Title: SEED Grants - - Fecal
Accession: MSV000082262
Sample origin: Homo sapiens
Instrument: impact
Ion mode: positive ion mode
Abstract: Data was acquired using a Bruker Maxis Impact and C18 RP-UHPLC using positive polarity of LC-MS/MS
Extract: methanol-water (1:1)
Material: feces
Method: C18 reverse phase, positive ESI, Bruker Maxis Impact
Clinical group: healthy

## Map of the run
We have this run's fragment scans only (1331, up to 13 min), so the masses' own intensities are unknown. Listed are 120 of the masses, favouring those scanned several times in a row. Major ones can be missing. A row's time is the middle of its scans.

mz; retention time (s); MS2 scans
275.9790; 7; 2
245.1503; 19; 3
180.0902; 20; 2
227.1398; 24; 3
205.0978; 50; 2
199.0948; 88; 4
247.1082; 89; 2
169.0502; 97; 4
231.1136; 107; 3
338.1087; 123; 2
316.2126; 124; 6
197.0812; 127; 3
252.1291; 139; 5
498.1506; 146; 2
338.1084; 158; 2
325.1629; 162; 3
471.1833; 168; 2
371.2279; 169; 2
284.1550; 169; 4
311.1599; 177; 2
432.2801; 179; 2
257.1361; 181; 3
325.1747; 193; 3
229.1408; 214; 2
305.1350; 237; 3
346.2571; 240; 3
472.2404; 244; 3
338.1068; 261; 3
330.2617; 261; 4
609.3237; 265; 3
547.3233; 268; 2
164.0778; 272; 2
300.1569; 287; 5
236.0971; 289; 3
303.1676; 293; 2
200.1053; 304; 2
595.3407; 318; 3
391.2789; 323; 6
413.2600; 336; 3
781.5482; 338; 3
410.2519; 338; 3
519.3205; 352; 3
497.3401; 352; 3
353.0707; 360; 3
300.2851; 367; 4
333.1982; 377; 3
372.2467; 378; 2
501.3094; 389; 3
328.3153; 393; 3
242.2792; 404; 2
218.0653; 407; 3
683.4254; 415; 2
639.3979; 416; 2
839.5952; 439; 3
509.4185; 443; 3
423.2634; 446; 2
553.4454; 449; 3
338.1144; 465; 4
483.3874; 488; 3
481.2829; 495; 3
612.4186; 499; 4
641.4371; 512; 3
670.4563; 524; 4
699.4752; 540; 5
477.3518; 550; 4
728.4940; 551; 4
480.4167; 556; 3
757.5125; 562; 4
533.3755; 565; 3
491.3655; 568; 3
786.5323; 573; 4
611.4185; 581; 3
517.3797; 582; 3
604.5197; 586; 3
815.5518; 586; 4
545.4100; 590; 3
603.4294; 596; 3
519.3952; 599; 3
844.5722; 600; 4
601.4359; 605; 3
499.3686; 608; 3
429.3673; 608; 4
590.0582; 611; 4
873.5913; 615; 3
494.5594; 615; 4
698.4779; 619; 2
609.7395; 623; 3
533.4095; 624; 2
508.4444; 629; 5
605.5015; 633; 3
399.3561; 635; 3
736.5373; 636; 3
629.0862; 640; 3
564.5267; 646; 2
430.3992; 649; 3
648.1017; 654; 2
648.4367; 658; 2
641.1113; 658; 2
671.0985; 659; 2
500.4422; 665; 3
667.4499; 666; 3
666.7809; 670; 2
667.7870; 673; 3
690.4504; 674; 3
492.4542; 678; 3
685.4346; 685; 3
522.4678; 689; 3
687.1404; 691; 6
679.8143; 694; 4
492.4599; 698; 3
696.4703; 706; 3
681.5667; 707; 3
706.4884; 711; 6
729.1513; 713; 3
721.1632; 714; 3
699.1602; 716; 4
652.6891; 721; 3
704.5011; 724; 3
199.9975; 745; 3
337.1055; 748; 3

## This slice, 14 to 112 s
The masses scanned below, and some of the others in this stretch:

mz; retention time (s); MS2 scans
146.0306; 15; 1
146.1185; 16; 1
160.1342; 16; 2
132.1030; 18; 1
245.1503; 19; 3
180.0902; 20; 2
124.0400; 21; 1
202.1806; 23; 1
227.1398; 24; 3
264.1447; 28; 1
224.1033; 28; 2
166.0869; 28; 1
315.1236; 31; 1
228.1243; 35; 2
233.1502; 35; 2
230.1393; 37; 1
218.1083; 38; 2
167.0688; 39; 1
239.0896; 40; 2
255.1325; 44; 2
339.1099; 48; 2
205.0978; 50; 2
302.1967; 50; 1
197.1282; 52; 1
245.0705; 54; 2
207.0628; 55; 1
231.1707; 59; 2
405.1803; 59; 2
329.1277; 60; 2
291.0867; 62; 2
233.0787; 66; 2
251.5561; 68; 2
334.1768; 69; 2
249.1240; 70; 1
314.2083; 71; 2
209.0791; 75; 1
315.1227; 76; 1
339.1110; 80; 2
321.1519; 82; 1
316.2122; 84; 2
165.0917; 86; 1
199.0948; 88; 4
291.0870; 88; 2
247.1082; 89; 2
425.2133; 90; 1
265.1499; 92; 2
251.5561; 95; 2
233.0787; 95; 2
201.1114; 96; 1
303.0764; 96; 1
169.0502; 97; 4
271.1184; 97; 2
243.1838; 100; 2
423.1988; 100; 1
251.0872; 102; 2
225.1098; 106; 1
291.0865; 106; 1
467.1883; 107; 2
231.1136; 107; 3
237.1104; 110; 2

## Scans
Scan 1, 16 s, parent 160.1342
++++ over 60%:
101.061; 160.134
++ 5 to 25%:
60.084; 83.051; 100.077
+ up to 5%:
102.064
Composition C8H18NO2+; not identified further. Confidence 1.00.
Assigned peaks:
- 160.134 = precursor
- 101.061 = C5H9O2+ loss of C3H9N
- 100.077 = C5H10NO+ loss of C3H8O
- 83.051 = C5H7O+

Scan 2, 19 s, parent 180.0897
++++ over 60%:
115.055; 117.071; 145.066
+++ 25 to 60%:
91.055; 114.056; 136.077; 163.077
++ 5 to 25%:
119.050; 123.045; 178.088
Unassigned.

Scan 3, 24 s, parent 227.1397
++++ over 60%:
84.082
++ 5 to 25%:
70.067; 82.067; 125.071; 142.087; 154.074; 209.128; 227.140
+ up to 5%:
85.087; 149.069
C11H19N2O3+; most likely C11H18N2O3 as [M+H]+. No structure assigned. Confidence 0.95.
Assigned peaks:
- 227.140 = precursor
- 209.128 = C11H17N2O2+ loss of H2O
- 142.087 = C7H12NO2+ loss of C4H7NO
- 125.071 = C6H9N2O+
- 84.082 = C5H10N+
- 82.067 = C5H8N+

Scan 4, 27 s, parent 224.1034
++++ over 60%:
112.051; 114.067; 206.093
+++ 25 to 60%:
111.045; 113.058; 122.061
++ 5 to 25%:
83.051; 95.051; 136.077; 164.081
C10H14N3O3+; most likely C10H13N3O3 as [M+H]+. No structure assigned. Confidence 0.74.
Assigned peaks:
- 206.093 = C10H12N3O2+ loss of H2O
- 164.081 = C8H10N3O+ loss of C2H4O2
- 136.077 = C8H10NO+ loss of C2H4N2O2
- 122.061 = C7H8NO+
- 114.067 = C4H8N3O+
- 112.051 = C4H6N3O+
- 111.045 = C6H7O2+
- 95.051 = C6H7O+
- 83.051 = C5H7O+
Structure candidates for C10H13N3O3 [M+H]+, most likely first:
- CN1C(N)=NC(=O)C1Cc1ccc(CO)o1 (in silico), p=0.11
- not listed, p=0.89

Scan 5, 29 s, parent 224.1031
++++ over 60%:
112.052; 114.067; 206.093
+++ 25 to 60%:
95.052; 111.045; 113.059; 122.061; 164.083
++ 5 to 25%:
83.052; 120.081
C10H14N3O3+; most likely C10H13N3O3 as [M+H]+. No structure assigned. Confidence 0.73.
Assigned peaks:
- 206.093 = C10H12N3O2+ loss of H2O
- 164.083 = C8H10N3O+ loss of C2H4O2
- 122.061 = C7H8NO+
- 120.081 = C8H10N+
- 114.067 = C4H8N3O+
- 113.059 = C6H9O2+
- 112.052 = C4H6N3O+
- 111.045 = C6H7O2+
Structure candidates for C10H13N3O3 [M+H]+, most likely first:
- CN1C(N)=NC(=O)C1Cc1ccc(CO)o1 (in silico), p=0.11
- not listed, p=0.89

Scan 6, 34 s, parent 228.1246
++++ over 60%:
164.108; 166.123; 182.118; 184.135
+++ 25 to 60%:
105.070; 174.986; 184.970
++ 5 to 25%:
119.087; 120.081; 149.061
Best ion formula, uncertain: C11H18NO4+. Confidence 0.67.
Assigned peaks:
- 184.135 = C10H18NO2+ loss of CO2
- 182.118 = C10H16NO2+ loss of CH2O2
- 166.123 = C10H16NO+ loss of CH2O3
- 164.108 = C10H14NO+ loss of CH2O2 + H2O
- 149.061 = C9H9O2+
- 120.081 = C8H10N+
- 119.087 = C9H11+
- 105.070 = C8H9+

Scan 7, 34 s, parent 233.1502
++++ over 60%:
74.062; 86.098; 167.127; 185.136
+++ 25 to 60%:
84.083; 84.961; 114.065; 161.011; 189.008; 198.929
Composition C10H21N2O4+; not identified further. This scan alone may not settle the call. Some main peaks are unassigned, so the spectrum may be mixed.

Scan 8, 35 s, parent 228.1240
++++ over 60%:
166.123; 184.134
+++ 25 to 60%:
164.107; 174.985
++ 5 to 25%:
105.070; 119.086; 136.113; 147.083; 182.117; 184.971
Best ion formula, uncertain: C11H18NO4+. Confidence 0.67.
Assigned peaks:
- 184.134 = C10H18NO2+ loss of CO2
- 182.117 = C10H16NO2+ loss of CH2O2
- 166.123 = C10H16NO+ loss of CH2O3
- 164.107 = C10H14NO+ loss of CH2O2 + H2O
- 147.083 = C10H11O+
- 136.113 = C9H14N+ loss of C2H4O4
- 119.086 = C9H11+
- 105.070 = C8H9+

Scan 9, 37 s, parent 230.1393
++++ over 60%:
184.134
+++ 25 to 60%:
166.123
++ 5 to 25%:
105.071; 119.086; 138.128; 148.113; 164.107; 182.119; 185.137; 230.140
C11H20NO4+; most likely C11H19NO4 as [M+H]+. No structure assigned. Confidence 0.94. Likely class: Carboxylic acids and derivatives.
Assigned peaks:
- 230.140 = precursor
- 184.134 = C10H18NO2+ loss of CH2O2
- 182.119 = C10H16NO2+ loss of CH4O2
- 166.123 = C10H16NO+ loss of CH2O2 + H2O
- 164.107 = C10H14NO+
- 148.113 = C10H14N+
- 138.128 = C9H16N+ loss of C2H4O4
- 119.086 = C9H11+
- 105.071 = C8H9+

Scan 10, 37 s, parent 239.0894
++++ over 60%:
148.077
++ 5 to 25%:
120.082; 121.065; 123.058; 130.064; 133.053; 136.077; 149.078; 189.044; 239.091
No confident match or formula.

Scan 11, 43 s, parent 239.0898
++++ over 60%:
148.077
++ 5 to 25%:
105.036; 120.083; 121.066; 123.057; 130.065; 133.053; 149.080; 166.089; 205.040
Unknown.

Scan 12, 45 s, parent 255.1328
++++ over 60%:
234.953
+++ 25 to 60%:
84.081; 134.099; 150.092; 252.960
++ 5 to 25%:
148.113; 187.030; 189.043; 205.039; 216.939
Best ion formula, uncertain: C12H19N2O4+. This scan alone may not settle the call. Some main peaks are unassigned, so the spectrum may be mixed.

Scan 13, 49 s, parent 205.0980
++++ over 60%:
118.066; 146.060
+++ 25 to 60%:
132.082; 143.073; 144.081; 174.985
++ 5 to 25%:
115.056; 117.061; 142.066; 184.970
C11H13N2O2+; most likely C11H12N2O2 as [M+H]+. No structure assigned. Confidence 0.79.
Assigned peaks:
- 146.060 = C9H8NO+ loss of C2H5NO
- 144.081 = C10H10N+ loss of CH3NO2
- 142.066 = C10H8N+ loss of CH5NO2
- 132.082 = C9H10N+ loss of C2H3NO2
- 118.066 = C8H8N+ loss of C3H5NO2
- 115.056 = C9H7+ loss of C2H6N2O2
Structure candidates for C11H12N2O2 [M+H]+, most likely first:
- Tryptophan, NC(Cc1c[nH]c2ccccc12)C(=O)O, p=0.21
- not listed, p=0.79

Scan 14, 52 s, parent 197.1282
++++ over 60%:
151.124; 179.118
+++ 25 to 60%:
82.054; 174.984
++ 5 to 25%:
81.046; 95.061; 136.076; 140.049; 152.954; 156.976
C10H17N2O2+; most likely C10H16N2O2 as [M+H]+. No structure assigned. Confidence 0.93.
Assigned peaks:
- 179.118 = C10H15N2O+ loss of H2O
- 151.124 = C9H15N2+ loss of CH2O2
- 136.076 = C8H10NO+ loss of C2H7NO
- 95.061 = C5H7N2+
- 81.046 = C4H5N2+
Structure candidates for C10H16N2O2 [M+H]+, most likely first:
- 7-(1H-imidazol-2-yl)heptanoic acid, O=C(O)CCCCCCc1ncc[nH]1, p=0.15
- 7-(1H-imidazol-5-yl)heptanoic acid, O=C(O)CCCCCCc1cnc[nH]1, p=0.08
- not listed, p=0.77

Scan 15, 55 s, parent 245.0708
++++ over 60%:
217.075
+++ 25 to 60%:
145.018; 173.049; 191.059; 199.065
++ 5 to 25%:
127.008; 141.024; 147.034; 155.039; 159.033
Likely metal adduct ion. This scan alone may not settle the call. Confidence 0.82.

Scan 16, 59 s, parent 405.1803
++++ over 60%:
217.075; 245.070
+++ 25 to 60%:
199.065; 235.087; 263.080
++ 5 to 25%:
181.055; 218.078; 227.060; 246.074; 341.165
Formula candidates: C16H29N4O6S+, score 0.12.

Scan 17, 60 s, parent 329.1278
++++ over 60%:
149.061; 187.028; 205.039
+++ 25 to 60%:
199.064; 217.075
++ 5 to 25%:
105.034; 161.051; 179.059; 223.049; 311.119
Likely metal adduct ion. Confidence 0.60.

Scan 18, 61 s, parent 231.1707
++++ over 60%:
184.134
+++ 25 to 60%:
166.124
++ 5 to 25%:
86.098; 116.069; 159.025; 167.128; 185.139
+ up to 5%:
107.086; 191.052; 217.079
C11H23N2O3+; most likely C11H22N2O3 as [M+H]+. No structure assigned. Confidence 0.82. Likely class: Carboxylic acids and derivatives. This scan alone may not settle the call.
Assigned peaks:
- 184.134 = C10H18NO2+ loss of CH5NO
- 166.124 = C10H16NO+
- 116.069 = C5H10NO2+
- 107.086 = C8H11+
- 86.098 = C5H12N+
Structure candidates for C11H22N2O3 [M+H]+, most likely first:
- H-Ile-Val-OH, CCC(C)C(N)C(=O)NC(C(=O)O)C(C)C, p=0.09
- Leucylvaline, CC(C)CC(N)C(=O)NC(C(=O)O)C(C)C, p=0.07
- not listed, p=0.84

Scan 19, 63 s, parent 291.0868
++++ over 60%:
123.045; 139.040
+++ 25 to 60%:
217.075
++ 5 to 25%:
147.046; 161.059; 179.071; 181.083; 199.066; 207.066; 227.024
Tentatively epicatechin, Oc1cc(O)c2c(c1)OC(c1ccc(O)c(O)c1)C(O)C2 or a related isomer (C15H14O6, [M+H]+). Confidence 0.58. Likely class: Flavonoids.
Assigned peaks:
- 207.066 = C11H11O4+ loss of C4H4O2
- 179.071 = C10H11O3+
- 161.059 = C10H9O2+
- 147.046 = C9H7O2+
- 139.040 = C7H7O3+
- 123.045 = C7H7O2+
Structure candidates for C15H14O6 [M+H]+, most likely first:
- epicatechin, Oc1cc(O)c2c(c1)OC(c1ccc(O)c(O)c1)C(O)C2, p=0.38
- 3`,4,4`,5,7-Pentahydroxyflavan, Oc1cc(O)c2c(c1)OC(c1ccc(O)c(O)c1)CC2O, p=0.04
- not listed, p=0.58

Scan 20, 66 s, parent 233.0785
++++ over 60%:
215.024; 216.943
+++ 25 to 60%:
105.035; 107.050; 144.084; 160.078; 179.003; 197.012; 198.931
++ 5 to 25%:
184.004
Best ion formula, uncertain: C11H14NaO4+. This ion alone may not settle the call. Some main peaks are unassigned, so the spectrum may be mixed.

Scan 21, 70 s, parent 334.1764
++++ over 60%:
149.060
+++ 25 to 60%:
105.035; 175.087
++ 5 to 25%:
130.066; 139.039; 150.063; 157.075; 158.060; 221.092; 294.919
Formula candidates: C17H24N3O4+, score 0.26.

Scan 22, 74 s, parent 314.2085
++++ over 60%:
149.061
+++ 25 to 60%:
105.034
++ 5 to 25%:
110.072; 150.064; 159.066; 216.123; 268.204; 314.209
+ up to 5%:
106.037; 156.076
Best ion formula, uncertain: C15H28N3O4+. Confidence 0.50.
Assigned peaks:
- 314.209 = precursor
- 268.204 = C14H26N3O2+ loss of CH2O2
- 216.123 = C10H18NO4+ loss of C5H10N2
- 159.066 = C7H11O4+
- 156.076 = C6H10N3O2+
- 149.061 = C9H9O2+
- 110.072 = C5H8N3+
- 105.034 = C7H5O+

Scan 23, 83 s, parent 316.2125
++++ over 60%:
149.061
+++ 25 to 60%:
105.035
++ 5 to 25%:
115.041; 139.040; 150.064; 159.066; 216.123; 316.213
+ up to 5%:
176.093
Tentatively COC(=O)CCC(=O)OCCN1C(C)(C)CC(O)CC1(C)C or a related isomer (C16H29NO5, [M+H]+). Confidence 0.52.
Assigned peaks:
- 316.213 = precursor
- 216.123 = C10H18NO4+
- 176.093 = C7H14NO4+
- 159.066 = C7H11O4+
- 149.061 = C9H9O2+
- 139.040 = C7H7O3+
- 115.041 = C5H7O3+
- 105.035 = C7H5O+
Structure candidates for C16H29NO5 [M+H]+, most likely first:
- COC(=O)CCC(=O)OCCN1C(C)(C)CC(O)CC1(C)C, p=0.41
- C=C(CC(=O)OC)OOCCN1C(C)(C)CC(O)CC1(C)C, p=0.07
- COC(=O)CCC(=O)OCCN1C(C)(C)CCC(O)C1(C)C, p=0.05
- not listed, p=0.47

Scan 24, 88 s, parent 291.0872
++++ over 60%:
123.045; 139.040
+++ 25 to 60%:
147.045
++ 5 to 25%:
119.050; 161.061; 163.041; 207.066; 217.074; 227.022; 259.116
Putatively epicatechin (C15H14O6, [M+H]+): Oc1cc(O)c2c(c1)OC(c1ccc(O)c(O)c1)C(O)C2 The isomer 3`,4,4`,5,7-Pentahydroxyflavan (Oc1cc(O)c2c(c1)OC(c1ccc(O)c(O)c1)CC2O) fits about as well. Belongs to Flavonoids.
Assigned peaks:
- 207.066 = C11H11O4+ loss of C4H4O2
- 163.041 = C9H7O3+
- 161.061 = C10H9O2+
- 147.045 = C9H7O2+
- 139.040 = C7H7O3+
- 123.045 = C7H7O2+
- 119.050 = C8H7O+

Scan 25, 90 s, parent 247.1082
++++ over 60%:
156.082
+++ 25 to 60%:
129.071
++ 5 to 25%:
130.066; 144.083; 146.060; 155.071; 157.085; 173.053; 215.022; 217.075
Tentatively O=C(O)C1Cc2c([nH]c3ccccc23)C(CO)N1 (C13H14N2O3, [M+H]+). Confidence 0.67.
Assigned peaks:
- 156.082 = C11H10N+ loss of C2H5NO3
- 155.071 = C8H11O3+ loss of C5H4N2
- 146.060 = C9H8NO+
- 144.083 = C10H10N+
- 130.066 = C9H8N+
- 129.071 = C10H9+
Structure candidates for C13H14N2O3 [M+H]+, most likely first:
- O=C(O)C1Cc2c([nH]c3ccccc23)C(CO)N1, p=0.67
- 3-amino-5-(hydroxymethyl)-4-(1H-indol-3-yl)oxolan-2-one, NC1C(=O)OC(CO)C1c1c[nH]c2ccccc12, p=0.06
- not listed, p=0.27

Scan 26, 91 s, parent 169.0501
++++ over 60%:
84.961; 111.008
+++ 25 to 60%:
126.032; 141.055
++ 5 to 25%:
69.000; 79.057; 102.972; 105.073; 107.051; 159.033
Composition C8H9O4+; not identified further. Confidence 0.99. Likely class: Organooxygen compounds.
Assigned peaks:
- 141.055 = C7H9O3+ loss of CO
- 111.008 = C5H3O3+ loss of C3H6O
- 107.051 = C7H7O+ loss of CH2O3

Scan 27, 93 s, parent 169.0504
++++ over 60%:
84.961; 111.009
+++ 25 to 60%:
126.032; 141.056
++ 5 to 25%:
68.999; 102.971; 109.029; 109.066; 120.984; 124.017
Tentatively 2,6-Dimethoxyquinone, COC1=CC(=O)C=C(OC)C1=O (C8H8O4, [M+H]+). Confidence 0.58. Likely class: Organooxygen compounds.
Assigned peaks:
- 141.056 = C7H9O3+ loss of CO
- 111.009 = C5H3O3+ loss of C3H6O
- 109.029 = C6H5O2+ loss of C2H4O2
- 68.999 = C3HO2+
Structure candidates for C8H8O4 [M+H]+, most likely first:
- 2,6-Dimethoxyquinone, COC1=CC(=O)C=C(OC)C1=O, p=0.58
- 2,5-Dimethoxy-1,4-benzoquinone, COC1=CC(=O)C(OC)=CC1=O, p=0.14
- 4,5-dimethoxycyclohexa-3,5-diene-1,2-dione, COC1=CC(=O)C(=O)C=C1OC, p=0.05
- 3,5-dimethoxycyclohexa-3,5-diene-1,2-dione, COC1=CC(=O)C(=O)C(OC)=C1, p=0.04
- not listed, p=0.19

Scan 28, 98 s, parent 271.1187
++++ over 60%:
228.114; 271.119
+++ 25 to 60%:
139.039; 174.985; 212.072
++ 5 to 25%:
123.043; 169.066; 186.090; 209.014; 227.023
Probably not a sample metabolite as such: calcium adduct ion, CaC8H22N3O3Na+. Confidence 0.61.

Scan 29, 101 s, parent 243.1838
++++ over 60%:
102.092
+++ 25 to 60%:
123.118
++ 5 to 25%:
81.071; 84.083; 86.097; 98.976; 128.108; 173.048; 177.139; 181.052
Small ions: 123.118 C9H15+, 86.097 C5H12N+, 84.083 C5H10N+, 81.071 C6H9+. Possible markers: 84.083 (lysine or pipecolate immonium).

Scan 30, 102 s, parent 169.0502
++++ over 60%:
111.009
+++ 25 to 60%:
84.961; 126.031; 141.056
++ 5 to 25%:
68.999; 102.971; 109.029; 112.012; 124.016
Tentatively 2,6-Dimethoxyquinone, COC1=CC(=O)C=C(OC)C1=O (C8H8O4, [M+H]+). Confidence 0.59. Likely class: Organooxygen compounds.
Assigned peaks:
- 141.056 = C7H9O3+ loss of CO
- 111.009 = C5H3O3+ loss of C3H6O
- 109.029 = C6H5O2+ loss of C2H4O2
- 68.999 = C3HO2+
Structure candidates for C8H8O4 [M+H]+, most likely first:
- 2,6-Dimethoxyquinone, COC1=CC(=O)C=C(OC)C1=O, p=0.59
- 2,5-Dimethoxy-1,4-benzoquinone, COC1=CC(=O)C(OC)=CC1=O, p=0.14
- 4,5-dimethoxycyclohexa-3,5-diene-1,2-dione, COC1=CC(=O)C(=O)C=C1OC, p=0.05
- 3,5-dimethoxycyclohexa-3,5-diene-1,2-dione, COC1=CC(=O)C(=O)C(OC)=C1, p=0.04
- not listed, p=0.18

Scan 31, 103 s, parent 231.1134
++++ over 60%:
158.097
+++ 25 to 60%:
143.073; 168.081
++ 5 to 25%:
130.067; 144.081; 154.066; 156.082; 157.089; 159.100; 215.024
Level 3: C13H14N2O2 | [M+H]+ | Tetrahydroharman-3-carboxylic acid or isomer | CC1NC(C(=O)O)Cc2c1[nH]c1ccccc21. Class: Alkaloids and derivatives / Harmala alkaloids.
Assigned peaks:
- 168.081 = C12H10N+ loss of CH5NO2
- 158.097 = C11H12N+ loss of C2H3NO2
- 156.082 = C11H10N+ loss of C2H5NO2
- 154.066 = C11H8N+ loss of C2H7NO2
- 144.081 = C10H10N+ loss of C3H5NO2
- 130.067 = C9H8N+

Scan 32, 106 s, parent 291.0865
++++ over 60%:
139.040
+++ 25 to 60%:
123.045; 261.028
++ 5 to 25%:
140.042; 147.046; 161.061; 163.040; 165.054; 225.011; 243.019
C15H15O6+; most likely C15H14O6 as [M+H]+. No structure assigned. Confidence 0.85. Likely class: Flavonoids.
Assigned peaks:
- 165.054 = C9H9O3+
- 163.040 = C9H7O3+
- 161.061 = C10H9O2+
- 147.046 = C9H7O2+
- 139.040 = C7H7O3+
- 123.045 = C7H7O2+
Structure candidates for C15H14O6 [M+H]+, most likely first:
- epicatechin, Oc1cc(O)c2c(c1)OC(c1ccc(O)c(O)c1)C(O)C2, p=0.28
- 3`,4,4`,5,7-Pentahydroxyflavan, Oc1cc(O)c2c(c1)OC(c1ccc(O)c(O)c1)CC2O, p=0.05
- 2-(2,3-dihydroxyphenyl)-3,4-dihydro-2H-chromene-3,5,7-triol, Oc1cc(O)c2c(c1)OC(c1cccc(O)c1O)C(O)C2, p=0.04
- not listed, p=0.63

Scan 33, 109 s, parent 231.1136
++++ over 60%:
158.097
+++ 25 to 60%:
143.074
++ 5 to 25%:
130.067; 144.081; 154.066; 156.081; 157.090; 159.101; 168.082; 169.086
Neutral formula C13H14N2O2 ([M+H]+); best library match Tetrahydroharman-3-carboxylic acid, SMILES CC1NC(C(=O)O)Cc2c1[nH]c1ccccc21. Compound class: Harmala alkaloids.
Assigned peaks:
- 168.082 = C12H10N+ loss of CH5NO2
- 158.097 = C11H12N+ loss of C2H3NO2
- 156.081 = C11H10N+ loss of C2H5NO2
- 154.066 = C11H8N+ loss of C2H7NO2
- 144.081 = C10H10N+ loss of C3H5NO2
- 130.067 = C9H8N+ indolylmethyl (quinolinium)

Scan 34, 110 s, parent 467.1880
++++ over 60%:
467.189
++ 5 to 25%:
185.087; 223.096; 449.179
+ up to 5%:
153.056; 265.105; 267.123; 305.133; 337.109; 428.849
Losses from the precursor: H2O to 449.179, C6H10O5 to 305.133.

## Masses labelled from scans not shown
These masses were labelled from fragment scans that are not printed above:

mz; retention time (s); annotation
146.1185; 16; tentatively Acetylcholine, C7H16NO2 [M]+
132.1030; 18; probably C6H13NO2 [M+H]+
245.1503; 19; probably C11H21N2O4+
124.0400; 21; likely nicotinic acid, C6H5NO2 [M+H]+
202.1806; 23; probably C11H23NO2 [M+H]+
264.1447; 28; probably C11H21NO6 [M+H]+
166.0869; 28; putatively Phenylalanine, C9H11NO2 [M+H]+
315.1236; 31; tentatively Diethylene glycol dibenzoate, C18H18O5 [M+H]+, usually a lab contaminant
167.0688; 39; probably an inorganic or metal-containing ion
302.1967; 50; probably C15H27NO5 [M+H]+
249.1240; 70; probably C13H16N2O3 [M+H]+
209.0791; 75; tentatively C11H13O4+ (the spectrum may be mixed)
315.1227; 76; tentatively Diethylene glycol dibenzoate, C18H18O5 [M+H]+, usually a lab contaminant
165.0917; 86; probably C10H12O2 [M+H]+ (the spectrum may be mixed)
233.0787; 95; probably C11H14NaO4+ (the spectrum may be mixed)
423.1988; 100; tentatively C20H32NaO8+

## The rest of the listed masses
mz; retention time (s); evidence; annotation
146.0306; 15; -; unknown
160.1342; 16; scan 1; C8H18NO2+
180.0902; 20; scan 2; unknown
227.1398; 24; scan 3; probably C11H18N2O3 [M+H]+
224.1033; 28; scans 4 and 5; probably C10H13N3O3 [M+H]+
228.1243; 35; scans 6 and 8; tentatively C11H18NO4+
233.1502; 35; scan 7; probably C10H21N2O4+ (the spectrum may be mixed)
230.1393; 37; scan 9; probably C11H19NO4 [M+H]+
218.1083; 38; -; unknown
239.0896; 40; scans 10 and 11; unknown
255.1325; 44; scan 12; tentatively C12H19N2O4+ (the spectrum may be mixed)
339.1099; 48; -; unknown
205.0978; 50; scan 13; probably C11H12N2O2 [M+H]+
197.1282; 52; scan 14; probably C10H16N2O2 [M+H]+
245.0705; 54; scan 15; probably a metal adduct ion
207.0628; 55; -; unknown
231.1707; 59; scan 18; probably C11H22N2O3 [M+H]+
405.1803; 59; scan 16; unknown
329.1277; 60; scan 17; probably a metal adduct ion
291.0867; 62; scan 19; tentatively epicatechin or an isomer, C15H14O6 [M+H]+
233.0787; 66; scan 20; tentatively C11H14NaO4+ (the spectrum may be mixed)
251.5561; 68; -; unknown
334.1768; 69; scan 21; unknown
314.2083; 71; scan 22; tentatively C15H28N3O4+
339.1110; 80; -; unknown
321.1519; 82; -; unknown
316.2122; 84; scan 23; tentatively COC(=O)CCC(=O)OCCN1C(C)(C)CC(O)CC1(C)C or an isomer, C16H29NO5 [M+H]+, usually a lab contaminant
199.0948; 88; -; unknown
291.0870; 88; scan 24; putatively epicatechin or an isomer, C15H14O6 [M+H]+
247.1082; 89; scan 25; tentatively O=C(O)C1Cc2c([nH]c3ccccc23)C(CO)N1, C13H14N2O3 [M+H]+
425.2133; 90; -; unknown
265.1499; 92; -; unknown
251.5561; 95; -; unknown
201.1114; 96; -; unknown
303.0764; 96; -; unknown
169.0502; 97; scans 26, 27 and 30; tentatively 2,6-Dimethoxyquinone, C8H8O4 [M+H]+
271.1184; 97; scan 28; probably a calcium adduct ion
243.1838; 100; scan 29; unknown
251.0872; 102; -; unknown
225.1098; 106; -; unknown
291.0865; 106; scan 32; probably C15H14O6 [M+H]+
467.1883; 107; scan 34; unknown
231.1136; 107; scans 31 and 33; putatively Tetrahydroharman-3-carboxylic acid, C13H14N2O2 [M+H]+
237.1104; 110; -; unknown